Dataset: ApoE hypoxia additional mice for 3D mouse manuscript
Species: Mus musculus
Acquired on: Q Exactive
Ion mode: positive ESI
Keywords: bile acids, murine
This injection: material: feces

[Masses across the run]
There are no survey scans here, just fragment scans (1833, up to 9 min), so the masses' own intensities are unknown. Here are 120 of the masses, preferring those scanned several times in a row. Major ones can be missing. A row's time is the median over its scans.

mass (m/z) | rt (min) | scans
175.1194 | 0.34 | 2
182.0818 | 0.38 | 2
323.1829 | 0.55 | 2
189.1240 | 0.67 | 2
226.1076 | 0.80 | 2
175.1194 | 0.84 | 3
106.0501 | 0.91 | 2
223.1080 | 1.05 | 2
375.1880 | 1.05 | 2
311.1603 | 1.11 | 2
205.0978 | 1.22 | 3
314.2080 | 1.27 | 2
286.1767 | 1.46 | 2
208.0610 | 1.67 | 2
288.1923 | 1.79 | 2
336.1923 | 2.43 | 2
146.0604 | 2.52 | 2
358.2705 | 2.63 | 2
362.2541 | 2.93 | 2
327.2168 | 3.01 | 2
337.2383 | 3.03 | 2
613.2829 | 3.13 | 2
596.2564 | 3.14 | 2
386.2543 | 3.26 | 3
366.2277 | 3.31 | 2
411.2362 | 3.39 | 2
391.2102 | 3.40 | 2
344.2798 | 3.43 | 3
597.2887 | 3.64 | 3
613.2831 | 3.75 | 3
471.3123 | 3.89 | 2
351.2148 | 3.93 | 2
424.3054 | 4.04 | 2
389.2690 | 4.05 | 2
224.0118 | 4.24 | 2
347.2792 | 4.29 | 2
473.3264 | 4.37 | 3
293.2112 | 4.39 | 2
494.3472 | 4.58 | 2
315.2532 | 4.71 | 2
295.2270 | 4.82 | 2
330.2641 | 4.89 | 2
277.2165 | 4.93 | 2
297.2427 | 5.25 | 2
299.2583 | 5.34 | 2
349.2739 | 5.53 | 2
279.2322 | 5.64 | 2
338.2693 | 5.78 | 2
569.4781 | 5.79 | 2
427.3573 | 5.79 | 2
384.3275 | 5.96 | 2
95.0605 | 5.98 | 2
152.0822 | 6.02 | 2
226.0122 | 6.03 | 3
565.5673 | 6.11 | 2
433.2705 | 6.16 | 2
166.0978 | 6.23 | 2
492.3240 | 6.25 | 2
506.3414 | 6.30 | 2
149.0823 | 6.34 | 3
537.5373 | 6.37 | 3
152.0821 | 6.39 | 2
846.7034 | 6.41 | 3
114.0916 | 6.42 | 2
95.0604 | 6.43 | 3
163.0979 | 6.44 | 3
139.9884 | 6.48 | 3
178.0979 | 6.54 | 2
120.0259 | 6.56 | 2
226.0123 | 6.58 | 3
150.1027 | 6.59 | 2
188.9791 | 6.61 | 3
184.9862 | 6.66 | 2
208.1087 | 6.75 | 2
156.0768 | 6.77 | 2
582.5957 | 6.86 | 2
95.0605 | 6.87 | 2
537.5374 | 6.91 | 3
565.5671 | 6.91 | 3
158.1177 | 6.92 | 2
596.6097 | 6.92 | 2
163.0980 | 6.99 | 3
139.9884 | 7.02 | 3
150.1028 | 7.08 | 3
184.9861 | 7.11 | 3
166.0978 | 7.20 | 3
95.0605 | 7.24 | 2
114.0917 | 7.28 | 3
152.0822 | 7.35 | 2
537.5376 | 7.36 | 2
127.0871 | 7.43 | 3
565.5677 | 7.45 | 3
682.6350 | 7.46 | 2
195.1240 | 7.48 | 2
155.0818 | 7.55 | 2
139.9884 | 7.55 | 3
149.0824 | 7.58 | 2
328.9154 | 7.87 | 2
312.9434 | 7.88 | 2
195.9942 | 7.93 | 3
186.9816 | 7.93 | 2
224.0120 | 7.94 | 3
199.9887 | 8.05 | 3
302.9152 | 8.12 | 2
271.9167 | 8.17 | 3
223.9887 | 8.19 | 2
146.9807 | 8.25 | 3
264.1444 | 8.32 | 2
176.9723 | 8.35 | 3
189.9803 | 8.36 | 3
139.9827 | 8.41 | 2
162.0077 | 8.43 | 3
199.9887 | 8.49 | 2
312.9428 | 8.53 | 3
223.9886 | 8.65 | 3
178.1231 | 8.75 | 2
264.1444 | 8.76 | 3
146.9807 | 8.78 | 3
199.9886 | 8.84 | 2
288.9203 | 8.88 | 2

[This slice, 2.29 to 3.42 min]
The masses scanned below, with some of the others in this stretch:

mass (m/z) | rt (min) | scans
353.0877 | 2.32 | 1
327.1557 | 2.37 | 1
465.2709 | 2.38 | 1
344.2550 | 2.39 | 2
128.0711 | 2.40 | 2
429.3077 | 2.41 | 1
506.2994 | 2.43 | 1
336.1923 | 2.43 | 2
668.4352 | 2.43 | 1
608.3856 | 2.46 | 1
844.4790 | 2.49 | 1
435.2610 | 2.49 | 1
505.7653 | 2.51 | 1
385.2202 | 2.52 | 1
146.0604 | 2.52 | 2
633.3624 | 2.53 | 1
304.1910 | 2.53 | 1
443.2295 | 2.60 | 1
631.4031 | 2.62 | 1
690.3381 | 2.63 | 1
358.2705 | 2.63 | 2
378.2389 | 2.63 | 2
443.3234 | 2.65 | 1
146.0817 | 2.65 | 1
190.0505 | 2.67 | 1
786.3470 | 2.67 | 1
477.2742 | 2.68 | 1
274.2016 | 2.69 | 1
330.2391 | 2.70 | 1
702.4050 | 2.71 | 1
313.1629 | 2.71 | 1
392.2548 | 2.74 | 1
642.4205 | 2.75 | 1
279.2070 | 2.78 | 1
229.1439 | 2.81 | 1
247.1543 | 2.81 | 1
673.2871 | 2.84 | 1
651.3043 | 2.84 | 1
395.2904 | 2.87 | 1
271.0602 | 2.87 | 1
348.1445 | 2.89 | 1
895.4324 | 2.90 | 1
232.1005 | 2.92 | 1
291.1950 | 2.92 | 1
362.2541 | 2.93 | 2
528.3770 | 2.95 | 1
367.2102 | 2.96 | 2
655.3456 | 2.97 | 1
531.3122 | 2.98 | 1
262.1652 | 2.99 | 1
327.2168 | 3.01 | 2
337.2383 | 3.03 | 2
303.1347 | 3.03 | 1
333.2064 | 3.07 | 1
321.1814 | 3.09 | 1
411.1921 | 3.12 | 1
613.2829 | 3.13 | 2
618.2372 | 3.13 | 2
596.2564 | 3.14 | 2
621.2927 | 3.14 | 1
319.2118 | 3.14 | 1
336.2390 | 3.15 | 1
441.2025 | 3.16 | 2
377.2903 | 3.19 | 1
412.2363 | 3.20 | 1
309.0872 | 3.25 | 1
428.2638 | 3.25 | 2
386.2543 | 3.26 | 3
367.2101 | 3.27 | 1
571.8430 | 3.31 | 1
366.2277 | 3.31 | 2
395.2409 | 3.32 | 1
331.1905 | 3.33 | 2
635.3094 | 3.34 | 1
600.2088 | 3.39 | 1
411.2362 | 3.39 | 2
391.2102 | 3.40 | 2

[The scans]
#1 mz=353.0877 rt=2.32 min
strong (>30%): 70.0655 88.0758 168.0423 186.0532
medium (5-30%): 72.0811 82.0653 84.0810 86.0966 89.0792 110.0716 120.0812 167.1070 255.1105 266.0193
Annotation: Likely metal adduct ion. (p = 0.54)

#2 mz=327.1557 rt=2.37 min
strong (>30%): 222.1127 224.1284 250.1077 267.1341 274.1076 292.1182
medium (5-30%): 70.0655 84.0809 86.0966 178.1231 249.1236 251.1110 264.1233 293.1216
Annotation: Tentative composition C15H23N2O6+. (p = 0.52).
Fragment ions:
- 70.0655 C4H8N+
- 84.0809 C5H10N+
- 86.0966 C5H12N+
- 178.1231 C11H16NO+
- 222.1127 C12H16NO3+
- 224.1284 C12H18NO3+
- 249.1236 C13H17N2O3+
- 250.1077 C13H16NO4+
- 264.1233 C14H18NO4+
- 267.1341 C13H19N2O4+
- 274.1076 C15H16NO4+
- 292.1182 C15H18NO5+

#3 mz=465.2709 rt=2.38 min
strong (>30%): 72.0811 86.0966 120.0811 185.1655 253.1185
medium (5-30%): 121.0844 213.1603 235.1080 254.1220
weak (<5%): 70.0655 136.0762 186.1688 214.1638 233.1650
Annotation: The ion is C23H37N4O6+. (p = 1.00). Class: Polypeptides.
Fragment ions:
- 70.0655 C4H8N+
- 72.0811 C4H10N+
- 86.0966 C5H12N+
- 120.0811 C8H10N+
- 185.1655 C10H21N2O+
- 213.1603 C11H21N2O2+
- 233.1650 C14H21N2O+
- 235.1080 C12H15N2O3+
- 253.1185 C12H17N2O4+

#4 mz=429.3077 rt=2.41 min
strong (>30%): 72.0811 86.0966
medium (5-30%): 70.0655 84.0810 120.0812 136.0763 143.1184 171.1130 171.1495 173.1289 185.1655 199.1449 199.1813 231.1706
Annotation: Likely formula C21H40N4O5 ([M+H]+, ion C21H41N4O5+). (p = 0.99).
Fragment ions:
- 70.0655 C4H8N+
- 72.0811 C4H10N+
- 84.0810 C5H10N+
- 86.0966 C5H12N+
- 120.0812 C8H10N+
- 136.0763 C8H10NO+
- 143.1184 C7H15N2O+
- 171.1130 C8H15N2O2+
- 171.1495 C9H19N2O+
- 173.1289 C8H17N2O2+
- 185.1655 C10H21N2O+
- 199.1449 C10H19N2O2+
- 199.1813 C11H23N2O+
- 231.1706 C11H23N2O3+
Chance of each structure for C21H40N4O5 [M+H]+:
- CC(C)CC(NC(=O)C(NC(=O)C(N)C(C)C)C(C)C)C(=O)NC(C(=O)O)C(C)C (in silico): 0.09
- CCC(C)C(NC(=O)C(NC(=O)C(N)C(C)C)C(C)C)C(=O)NC(C(=O)O)C(C)C (in silico): 0.03
- not listed: 0.88

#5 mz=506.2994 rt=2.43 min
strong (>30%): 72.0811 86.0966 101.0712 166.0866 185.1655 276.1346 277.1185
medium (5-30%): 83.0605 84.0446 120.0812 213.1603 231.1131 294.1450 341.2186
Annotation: Likely formula C25H39N5O6 ([M+H]+, ion C25H40N5O6+). (p = 0.99).
Fragment ions:
- 72.0811 C4H10N+
- 83.0605 C4H7N2+
- 84.0446 C4H6NO+
- 86.0966 C5H12N+
- 101.0712 C4H9N2O+
- 120.0812 C8H10N+
- 166.0866 C9H12NO2+
- 185.1655 C10H21N2O+
- 213.1603 C11H21N2O2+
- 231.1131 C13H15N2O2+
- 276.1346 C14H18N3O3+
- 277.1185 C14H17N2O4+
- 294.1450 C14H20N3O4+
- 341.2186 C16H29N4O4+
Chance of each structure for C25H39N5O6 [M+H]+:
- CCC(C)C(N)C(=O)NC(C(=O)NC(CCC(N)=O)C(=O)NC(Cc1ccccc1)C(=O)O)C(C)C (in silico): 0.20
- not listed: 0.80

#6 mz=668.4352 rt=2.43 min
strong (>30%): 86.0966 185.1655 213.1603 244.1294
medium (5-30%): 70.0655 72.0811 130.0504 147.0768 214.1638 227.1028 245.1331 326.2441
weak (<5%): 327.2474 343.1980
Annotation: Likely formula C32H57N7O8 ([M+H]+, ion C32H58N7O8+). (p = 0.93).
Fragment ions:
- 70.0655 C4H8N+
- 72.0811 C4H10N+
- 86.0966 C5H12N+
- 130.0504 C5H8NO3+
- 147.0768 C5H11N2O3+
- 185.1655 C10H21N2O+
- 213.1603 C11H21N2O2+
- 227.1028 C10H15N2O4+
- 244.1294 C10H18N3O4+
- 326.2441 C17H32N3O3+

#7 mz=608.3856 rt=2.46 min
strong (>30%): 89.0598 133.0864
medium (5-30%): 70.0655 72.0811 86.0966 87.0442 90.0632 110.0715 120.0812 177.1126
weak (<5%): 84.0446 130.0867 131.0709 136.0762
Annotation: The ion is C26H58NO14+. (p = 0.99). Class: Organooxygen compounds.
Fragment ions:
- 87.0442 C4H7O2+
- 89.0598 C4H9O2+
- 133.0864 C6H13O3+
- 177.1126 C8H17O4+

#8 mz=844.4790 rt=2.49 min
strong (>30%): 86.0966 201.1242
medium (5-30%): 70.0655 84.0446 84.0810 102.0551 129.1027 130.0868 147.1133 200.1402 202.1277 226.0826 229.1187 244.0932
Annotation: Likely formula C37H65N9O13 ([M+H]+, ion C37H66N9O13+). (p = 0.94).
Fragment ions:
- 70.0655 C4H8N+
- 84.0446 C4H6NO+
- 84.0810 C5H10N+
- 86.0966 C5H12N+
- 102.0551 C4H8NO2+
- 129.1027 C6H13N2O+
- 130.0868 C6H12NO2+
- 147.1133 C6H15N2O2+
- 200.1402 C9H18N3O2+
- 201.1242 C9H17N2O3+
- 226.0826 C9H12N3O4+
- 229.1187 C10H17N2O4+
- 244.0932 C9H14N3O5+

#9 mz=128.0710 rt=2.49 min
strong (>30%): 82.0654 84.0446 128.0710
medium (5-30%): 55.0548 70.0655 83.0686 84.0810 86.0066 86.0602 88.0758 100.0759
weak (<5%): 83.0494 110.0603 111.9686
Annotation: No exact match. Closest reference: 5-aminopentanoate, NCCCCC(=O)O ([M+H-H2O]+ 100.0757), shifted by +27.9949 (+CO). Ion formula C6H10NO2+. The link is tentative.
Fragment ions:
- 55.0548 C4H7+
- 82.0654 C5H8N+
- 83.0494 C5H7O+
- 84.0446 C4H6NO+
- 86.0602 C4H8NO+
- 100.0759 C5H10NO+
- 110.0603 C6H8NO+
- 128.0710 C6H10NO2+ (precursor)

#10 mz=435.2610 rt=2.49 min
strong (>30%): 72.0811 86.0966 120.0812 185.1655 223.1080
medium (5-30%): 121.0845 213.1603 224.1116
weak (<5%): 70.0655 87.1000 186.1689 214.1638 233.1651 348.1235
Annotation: Likely formula C22H34N4O5 ([M+H]+, ion C22H35N4O5+). (p = 1.00). Class: Polypeptides.
Fragment ions:
- 70.0655 C4H8N+
- 72.0811 C4H10N+
- 86.0966 C5H12N+
- 120.0812 C8H10N+
- 185.1655 C10H21N2O+
- 213.1603 C11H21N2O2+
- 223.1080 C11H15N2O3+
- 233.1651 C14H21N2O+
Chance of each structure for C22H34N4O5 [M+H]+:
- CC(C)CC(NC(=O)C(N)C(C)C)C(=O)NC(Cc1ccccc1)C(=O)NCC(=O)O (in silico): 0.12
- CCC(C)C(NC(=O)C(N)C(C)C)C(=O)NC(Cc1ccccc1)C(=O)NCC(=O)O (in silico): 0.03
- not listed: 0.85

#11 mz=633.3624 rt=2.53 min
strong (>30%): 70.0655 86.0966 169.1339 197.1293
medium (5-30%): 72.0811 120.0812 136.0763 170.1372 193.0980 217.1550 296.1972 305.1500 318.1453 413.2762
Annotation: Likely formula C31H48N6O8 ([M+H]+, ion C31H49N6O8+). (p = 0.94). Class: Polypeptides.
Fragment ions:
- 70.0655 C4H8N+
- 72.0811 C4H10N+
- 86.0966 C5H12N+
- 120.0812 C8H10N+
- 136.0763 C8H10NO+
- 169.1339 C9H17N2O+
- 193.0980 C10H13N2O2+
- 197.1293 C10H17N2O2+
- 217.1550 C10H21N2O3+
- 296.1972 C15H26N3O3+
- 305.1500 C16H21N2O4+
- 318.1453 C16H20N3O4+
- 413.2762 C20H37N4O5+
Chance of each structure for C31H48N6O8 [M+H]+:
- CC(C)C(NC(=O)C(NC(=O)C(NC(=O)C1CCCN1C(=O)C(Cc1ccc(O)cc1)NC(=O)CN)C(C)C)C(C)C)C(=O)O (in silico): 0.22
- not listed: 0.78

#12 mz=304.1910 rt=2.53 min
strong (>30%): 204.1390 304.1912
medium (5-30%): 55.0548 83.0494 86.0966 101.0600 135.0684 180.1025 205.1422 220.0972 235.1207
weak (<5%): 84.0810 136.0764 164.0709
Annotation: The ion is C18H26NO3+. (p = 0.94).
Fragment ions:
- 55.0548 C4H7+
- 83.0494 C5H7O+
- 84.0810 C5H10N+
- 86.0966 C5H12N+
- 101.0600 C5H9O2+
- 135.0684 C8H9NO+•
- 136.0764 C8H10NO+
- 164.0709 C9H10NO2+
- 180.1025 C10H14NO2+
- 204.1390 C13H18NO+
- 220.0972 C12H14NO3+
- 235.1207 C13H17NO3+•
- 304.1912 C18H26NO3+ (precursor)

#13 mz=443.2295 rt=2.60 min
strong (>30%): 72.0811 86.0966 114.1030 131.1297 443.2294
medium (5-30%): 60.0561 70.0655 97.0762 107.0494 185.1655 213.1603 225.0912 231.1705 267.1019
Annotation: Likely formula C23H30N4O5 ([M+H]+, ion C23H31N4O5+). (p = 0.98).
Fragment ions:
- 70.0655 C4H8N+
- 72.0811 C4H10N+
- 86.0966 C5H12N+
- 97.0762 C5H9N2+
- 107.0494 C7H7O+
- 114.1030 C5H12N3+
- 131.1297 C5H15N4+
- 185.1655 C10H21N2O+
- 213.1603 C11H21N2O2+
- 225.0912 C15H13O2+
- 231.1705 C11H23N2O3+
- 267.1019 C17H15O3+
- 443.2294 C23H31N4O5+ (precursor)

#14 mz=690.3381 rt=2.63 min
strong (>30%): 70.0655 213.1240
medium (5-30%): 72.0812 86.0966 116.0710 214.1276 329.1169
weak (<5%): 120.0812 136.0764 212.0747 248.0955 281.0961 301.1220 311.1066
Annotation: The ion is C30H52N5O11S+. (p = 0.91).
Fragment ions:
- 70.0655 C4H8N+
- 72.0812 C4H10N+
- 86.0966 C5H12N+
- 116.0710 C5H10NO2+
- 213.1240 C10H17N2O3+
- 301.1220 C13H21N2O4S+
- 329.1169 C14H21N2O5S+

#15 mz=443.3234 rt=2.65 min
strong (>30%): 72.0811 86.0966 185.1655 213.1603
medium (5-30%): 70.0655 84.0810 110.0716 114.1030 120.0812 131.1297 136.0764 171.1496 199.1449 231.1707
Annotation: Likely formula C22H42N4O5 ([M+H]+, ion C22H43N4O5+). (p = 0.99).
Fragment ions:
- 70.0655 C4H8N+
- 72.0811 C4H10N+
- 84.0810 C5H10N+
- 86.0966 C5H12N+
- 110.0716 C5H8N3+
- 114.1030 C5H12N3+
- 120.0812 C8H10N+
- 131.1297 C5H15N4+
- 136.0764 C8H10NO+
- 171.1496 C9H19N2O+
- 185.1655 C10H21N2O+
- 199.1449 C10H19N2O2+
- 213.1603 C11H21N2O2+
- 231.1707 C11H23N2O3+

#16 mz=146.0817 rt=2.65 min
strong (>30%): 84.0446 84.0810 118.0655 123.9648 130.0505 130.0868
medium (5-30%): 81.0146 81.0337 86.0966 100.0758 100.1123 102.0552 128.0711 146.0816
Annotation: Likely formula C6H11NO3 ([M+H]+, ion C6H12NO3+). (p = 0.90).
Fragment ions:
- 81.0337 C5H5O+
- 84.0446 C4H6NO+
- 84.0810 C5H10N+
- 100.0758 C5H10NO+
- 102.0552 C4H8NO2+
- 128.0711 C6H10NO2+
- 130.0505 C5H8NO3+
- 146.0816 C6H12NO3+ (precursor)

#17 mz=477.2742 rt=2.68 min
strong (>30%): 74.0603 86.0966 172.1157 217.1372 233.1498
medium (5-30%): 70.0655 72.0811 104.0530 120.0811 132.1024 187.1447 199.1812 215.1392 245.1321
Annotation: [M+H]+ of C21H40N4O6S; a weak lead is CCC(C)C(NC(=O)C(N)CCSC)C(=O)NC(C(=O)NC(CC(C)C)C(=O)O)C(C)O or something close to it. (p = 0.52).
Fragment ions:
- 70.0655 C4H8N+
- 72.0811 C4H10N+
- 74.0603 C3H8NO+
- 86.0966 C5H12N+
- 104.0530 C4H10NS+
- 120.0811 C8H10N+
- 132.1024 C6H14NO2+
- 172.1157 C9H18NS+
- 187.1447 C9H19N2O2+
- 199.1812 C11H23N2O+
- 215.1392 C10H19N2O3+
- 217.1372 C10H21N2OS+
- 233.1498 C10H21N2O4+
- 245.1321 C11H21N2O2S+

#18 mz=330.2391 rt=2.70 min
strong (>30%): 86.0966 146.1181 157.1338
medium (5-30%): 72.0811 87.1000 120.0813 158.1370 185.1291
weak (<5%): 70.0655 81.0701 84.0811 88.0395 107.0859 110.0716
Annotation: Likely formula C16H31N3O4 ([M+H]+, ion C16H32N3O4+). (p = 0.99). Class: Polypeptides.
Fragment ions:
- 70.0655 C4H8N+
- 72.0811 C4H10N+
- 84.0811 C5H10N+
- 86.0966 C5H12N+
- 110.0716 C5H8N3+
- 120.0813 C8H10N+
- 146.1181 C7H16NO2+
- 157.1338 C8H17N2O+
- 185.1291 C9H17N2O2+

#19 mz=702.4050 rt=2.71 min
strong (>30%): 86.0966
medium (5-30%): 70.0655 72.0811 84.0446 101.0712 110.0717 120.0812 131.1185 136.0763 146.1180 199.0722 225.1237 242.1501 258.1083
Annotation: Low-mass fragments fit 146.1180 C7H16NO2+, 136.0763 C8H10NO+, 131.1185 C6H15N2O+, 120.0812 C8H10N+, 110.0717 C5H8N3+, 101.0712 C4H9N2O+, 86.0966 C5H12N+, 84.0446 C4H6NO+, 72.0811 C4H10N+, 70.0655 C4H8N+. No confident formula. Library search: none.

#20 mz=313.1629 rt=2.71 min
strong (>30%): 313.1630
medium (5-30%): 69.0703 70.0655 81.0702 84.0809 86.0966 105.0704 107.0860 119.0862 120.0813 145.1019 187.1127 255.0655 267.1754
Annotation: Low-mass fragments fit 145.1019 C11H13+, 120.0813 C8H10N+, 119.0862 C9H11+, 107.0860 C8H11+, 105.0704 C8H9+, 86.0966 C5H12N+, 84.0809 C5H10N+, 81.0702 C6H9+, 70.0655 C4H8N+, 69.0703 C5H9+. No confident formula. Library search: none.

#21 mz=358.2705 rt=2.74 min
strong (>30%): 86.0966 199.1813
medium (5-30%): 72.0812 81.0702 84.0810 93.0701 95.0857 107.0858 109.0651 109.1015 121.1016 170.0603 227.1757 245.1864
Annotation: Likely formula C18H35N3O4 ([M+H]+, ion C18H36N3O4+). (p = 0.93).
Fragment ions:
- 72.0812 C4H10N+
- 81.0702 C6H9+
- 84.0810 C5H10N+
- 86.0966 C5H12N+
- 93.0701 C7H9+
- 95.0857 C7H11+
- 107.0858 C8H11+
- 109.0651 C7H9O+
- 109.1015 C8H13+
- 121.1016 C9H13+
- 170.0603 C11H8NO+
- 199.1813 C11H23N2O+
- 227.1757 C12H23N2O2+
- 245.1864 C12H25N2O3+

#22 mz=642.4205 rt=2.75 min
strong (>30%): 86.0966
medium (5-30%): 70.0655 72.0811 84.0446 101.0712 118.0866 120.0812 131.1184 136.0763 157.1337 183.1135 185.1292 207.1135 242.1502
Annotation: Likely formula C30H55N7O8 ([M+H]+, ion C30H56N7O8+). (p = 0.96).
Fragment ions:
- 70.0655 C4H8N+
- 72.0811 C4H10N+
- 84.0446 C4H6NO+
- 86.0966 C5H12N+
- 101.0712 C4H9N2O+
- 118.0866 C5H12NO2+
- 120.0812 C8H10N+
- 131.1184 C6H15N2O+
- 136.0763 C8H10NO+
- 157.1337 C8H17N2O+
- 183.1135 C9H15N2O2+
- 185.1292 C9H17N2O2+
- 207.1135 C11H15N2O2+
- 242.1502 C11H20N3O3+

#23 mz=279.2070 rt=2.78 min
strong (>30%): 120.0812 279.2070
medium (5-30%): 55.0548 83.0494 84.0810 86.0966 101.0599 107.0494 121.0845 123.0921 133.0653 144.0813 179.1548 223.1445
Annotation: Tentative composition C16H27N2O2+. (p = 0.84).
Fragment ions:
- 55.0548 C4H7+
- 83.0494 C5H7O+
- 84.0810 C5H10N+
- 86.0966 C5H12N+
- 101.0599 C5H9O2+
- 107.0494 C7H7O+
- 120.0812 C8H10N+
- 123.0921 C7H11N2+
- 133.0653 C9H9O+
- 144.0813 C10H10N+
- 179.1548 C11H19N2+
- 223.1445 C12H19N2O2+
- 279.2070 C16H27N2O2+ (precursor)

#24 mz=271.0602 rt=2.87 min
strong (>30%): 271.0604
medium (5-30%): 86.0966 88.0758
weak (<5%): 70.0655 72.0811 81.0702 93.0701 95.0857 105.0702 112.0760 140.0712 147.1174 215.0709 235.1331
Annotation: Low-mass fragments fit 140.0712 C7H10NO2+, 112.0760 C6H10NO+, 88.0758 C4H10NO+, 86.0966 C5H12N+, 72.0811 C4H10N+, 70.0655 C4H8N+. No confident formula. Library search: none.

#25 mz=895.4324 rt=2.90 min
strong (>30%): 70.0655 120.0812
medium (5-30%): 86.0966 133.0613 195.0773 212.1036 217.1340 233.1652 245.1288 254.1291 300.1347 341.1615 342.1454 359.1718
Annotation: Likely formula C42H58N10O12 ([M+H]+, ion C42H59N10O12+). (p = 0.80).
Fragment ions:
- 70.0655 C4H8N+
- 86.0966 C5H12N+
- 120.0812 C8H10N+
- 133.0613 C4H9N2O3+
- 195.0773 C9H11N2O3+
- 212.1036 C9H14N3O3+
- 217.1340 C13H17N2O+
- 233.1652 C14H21N2O+
- 245.1288 C14H17N2O2+
- 254.1291 C15H16N3O+
- 300.1347 C16H18N3O3+
- 341.1615 C18H21N4O3+
- 342.1454 C18H20N3O4+

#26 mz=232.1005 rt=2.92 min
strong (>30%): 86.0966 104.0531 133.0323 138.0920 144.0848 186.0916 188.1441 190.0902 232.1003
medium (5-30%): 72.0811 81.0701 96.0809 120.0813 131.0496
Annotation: Likely formula C10H17NO3S ([M+H]+, ion C10H18NO3S+). (p = 0.77). Class: Carboxylic acids and derivatives.
Fragment ions:
- 72.0811 C4H10N+
- 81.0701 C6H9+
- 86.0966 C5H12N+
- 96.0809 C6H10N+
- 104.0531 C4H10NS+
- 120.0813 C8H10N+
- 131.0496 C9H7O+
- 133.0323 C5H9O2S+
- 138.0920 C8H12NO+
- 144.0848 C7H14NS+
- 190.0902 C8H16NO2S+
- 232.1003 C10H18NO3S+ (precursor)

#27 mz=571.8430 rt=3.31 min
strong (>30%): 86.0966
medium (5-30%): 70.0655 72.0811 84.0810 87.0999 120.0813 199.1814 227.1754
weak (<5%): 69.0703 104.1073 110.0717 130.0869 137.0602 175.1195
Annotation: Low-mass fragments fit 120.0813 C8H10N+, 86.0966 C5H12N+, 84.0810 C5H10N+, 72.0811 C4H10N+, 70.0655 C4H8N+. No confident formula. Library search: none.

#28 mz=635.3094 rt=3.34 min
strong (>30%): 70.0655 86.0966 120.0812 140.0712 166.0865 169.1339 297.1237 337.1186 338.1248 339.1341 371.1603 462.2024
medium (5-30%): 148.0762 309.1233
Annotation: Likely formula C34H42N4O8 ([M+H]+, ion C34H43N4O8+). (p = 0.90). Class: Tetrapyrroles and derivatives.
Fragment ions:
- 70.0655 C4H8N+
- 86.0966 C5H12N+
- 120.0812 C8H10N+
- 140.0712 C7H10NO2+
- 148.0762 C9H10NO+
- 166.0865 C9H12NO2+
- 169.1339 C9H17N2O+
- 297.1237 C17H17N2O3+
- 309.1233 C18H17N2O3+
- 337.1186 C19H17N2O4+
- 338.1248 C16H20NO7+
- 339.1341 C19H19N2O4+
- 371.1603 C20H23N2O5+
- 462.2024 C26H28N3O5+
Chance of each structure for C34H42N4O8 [M+H]+:
- CCC1=C(C)C(Cc2[nH]c(C3c4[nH]c(CC5NC(=O)C(C)=C5CCO)c(C)c4C(=O)C3C(=O)OC)c(CCC(=O)O)c2C)NC1=O (in silico): 0.12
- not listed: 0.88

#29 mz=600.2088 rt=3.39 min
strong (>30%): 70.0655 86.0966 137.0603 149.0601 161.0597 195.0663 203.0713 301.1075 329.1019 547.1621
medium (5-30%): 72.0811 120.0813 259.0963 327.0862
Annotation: Tentative composition C30H34NO12+. (p = 0.88).
Fragment ions:
- 137.0603 C8H9O2+
- 149.0601 C9H9O2+
- 161.0597 C10H9O2+
- 195.0663 C10H11O4+
- 203.0713 C12H11O3+
- 259.0963 C15H15O4+
- 301.1075 C17H17O5+
- 327.0862 C18H15O6+
- 329.1019 C18H17O6+
- 547.1621 C30H27O10+

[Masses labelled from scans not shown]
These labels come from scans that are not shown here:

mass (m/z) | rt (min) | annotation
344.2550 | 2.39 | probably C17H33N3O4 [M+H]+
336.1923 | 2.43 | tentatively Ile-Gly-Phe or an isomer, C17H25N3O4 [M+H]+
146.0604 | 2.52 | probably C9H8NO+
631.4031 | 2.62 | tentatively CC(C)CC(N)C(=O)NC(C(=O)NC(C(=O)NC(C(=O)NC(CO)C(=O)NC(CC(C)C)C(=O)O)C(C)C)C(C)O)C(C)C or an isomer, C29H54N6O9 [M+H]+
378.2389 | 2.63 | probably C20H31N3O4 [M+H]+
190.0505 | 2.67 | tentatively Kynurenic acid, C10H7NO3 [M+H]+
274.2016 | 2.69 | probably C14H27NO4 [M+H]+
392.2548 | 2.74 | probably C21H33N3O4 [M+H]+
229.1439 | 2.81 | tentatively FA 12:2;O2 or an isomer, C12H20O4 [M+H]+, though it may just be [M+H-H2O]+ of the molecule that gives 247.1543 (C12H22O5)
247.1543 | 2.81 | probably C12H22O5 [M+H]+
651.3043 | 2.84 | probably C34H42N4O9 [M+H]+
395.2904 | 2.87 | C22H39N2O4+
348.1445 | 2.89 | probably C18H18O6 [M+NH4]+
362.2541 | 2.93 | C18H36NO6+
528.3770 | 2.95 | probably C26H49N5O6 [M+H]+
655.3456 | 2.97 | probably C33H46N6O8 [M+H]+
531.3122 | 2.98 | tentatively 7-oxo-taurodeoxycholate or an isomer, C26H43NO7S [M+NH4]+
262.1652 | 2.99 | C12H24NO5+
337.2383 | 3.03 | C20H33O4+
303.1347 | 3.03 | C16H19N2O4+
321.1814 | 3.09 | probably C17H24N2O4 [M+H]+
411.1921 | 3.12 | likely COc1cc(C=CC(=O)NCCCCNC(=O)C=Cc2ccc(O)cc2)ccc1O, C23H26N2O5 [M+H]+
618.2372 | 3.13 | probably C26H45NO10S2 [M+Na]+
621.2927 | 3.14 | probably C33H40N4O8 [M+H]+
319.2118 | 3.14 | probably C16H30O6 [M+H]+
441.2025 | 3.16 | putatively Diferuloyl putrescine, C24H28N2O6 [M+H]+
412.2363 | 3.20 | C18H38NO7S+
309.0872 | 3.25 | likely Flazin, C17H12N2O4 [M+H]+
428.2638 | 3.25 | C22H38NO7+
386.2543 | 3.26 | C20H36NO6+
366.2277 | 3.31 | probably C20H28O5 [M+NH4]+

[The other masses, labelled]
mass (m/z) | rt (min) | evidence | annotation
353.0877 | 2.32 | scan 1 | probably a metal adduct ion
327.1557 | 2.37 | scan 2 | tentatively C15H23N2O6+
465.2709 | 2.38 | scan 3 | C23H37N4O6+
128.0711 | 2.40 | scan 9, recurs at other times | C6H10NO2+ (perhaps background, or a peak's tail)
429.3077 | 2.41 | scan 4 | probably C21H40N4O5 [M+H]+
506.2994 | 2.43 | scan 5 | probably C25H39N5O6 [M+H]+
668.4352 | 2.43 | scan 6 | probably C32H57N7O8 [M+H]+
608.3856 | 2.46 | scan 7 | C26H58NO14+
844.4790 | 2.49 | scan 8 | probably C37H65N9O13 [M+H]+
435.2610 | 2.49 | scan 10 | probably C22H34N4O5 [M+H]+
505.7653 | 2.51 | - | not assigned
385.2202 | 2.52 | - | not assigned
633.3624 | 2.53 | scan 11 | probably C31H48N6O8 [M+H]+
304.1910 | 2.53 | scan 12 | C18H26NO3+
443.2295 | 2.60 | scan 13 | probably C23H30N4O5 [M+H]+
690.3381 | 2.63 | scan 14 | C30H52N5O11S+
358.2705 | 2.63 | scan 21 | probably C18H35N3O4 [M+H]+
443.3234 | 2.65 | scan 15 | probably C22H42N4O5 [M+H]+
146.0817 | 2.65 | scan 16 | probably C6H11NO3 [M+H]+
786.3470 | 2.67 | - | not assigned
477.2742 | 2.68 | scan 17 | tentatively CCC(C)C(NC(=O)C(N)CCSC)C(=O)NC(C(=O)NC(CC(C)C)C(=O)O)C(C)O or an isomer, C21H40N4O6S [M+H]+
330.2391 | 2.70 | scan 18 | probably C16H31N3O4 [M+H]+
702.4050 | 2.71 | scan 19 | not assigned
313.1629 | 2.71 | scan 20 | not assigned
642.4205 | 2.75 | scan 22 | probably C30H55N7O8 [M+H]+
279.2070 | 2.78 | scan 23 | tentatively C16H27N2O2+
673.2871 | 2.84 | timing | probably [M+Na]+ of the molecule that gives 651.3043 (C34H42N4O9)
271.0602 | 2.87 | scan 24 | not assigned
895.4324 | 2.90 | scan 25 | probably C42H58N10O12 [M+H]+
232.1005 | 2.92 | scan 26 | probably C10H17NO3S [M+H]+
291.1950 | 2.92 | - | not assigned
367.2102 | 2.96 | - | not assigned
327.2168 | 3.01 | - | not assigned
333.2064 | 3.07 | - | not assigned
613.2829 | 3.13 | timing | probably [M+NH4]+ of the molecule that gives 618.2372 (C26H45NO10S2)
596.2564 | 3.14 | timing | probably [M+H]+ of the molecule that gives 618.2372 (C26H45NO10S2)
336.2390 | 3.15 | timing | probably [M+NH4]+ of the molecule that gives 319.2118 (C16H30O6)
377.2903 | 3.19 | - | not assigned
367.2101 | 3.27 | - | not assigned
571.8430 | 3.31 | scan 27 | not assigned
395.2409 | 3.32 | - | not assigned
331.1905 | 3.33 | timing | probably [M+H-H2O]+ of the molecule that gives 366.2277 (C20H28O5)
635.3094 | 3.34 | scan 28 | probably C34H42N4O8 [M+H]+
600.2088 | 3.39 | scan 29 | tentatively C30H34NO12+
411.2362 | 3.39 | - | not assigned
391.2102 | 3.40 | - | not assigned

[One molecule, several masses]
- At 2.84 min, 2 masses probably come from one molecule, C34H42N4O9: 651.3043 [M+H]+ and 673.2871 [M+Na]+.
- At 3.13 min, 3 masses probably come from one molecule, C26H45NO10S2: 618.2372 [M+Na]+, 596.2564 [M+H]+ and 613.2829 [M+NH4]+.
- At 3.14 min, 2 masses probably come from one molecule, C16H30O6: 319.2118 [M+H]+ and 336.2390 [M+NH4]+.
- At 3.31 min, 2 masses probably come from one molecule, C20H28O5: 366.2277 [M+NH4]+ and 331.1905 [M+H-H2O]+.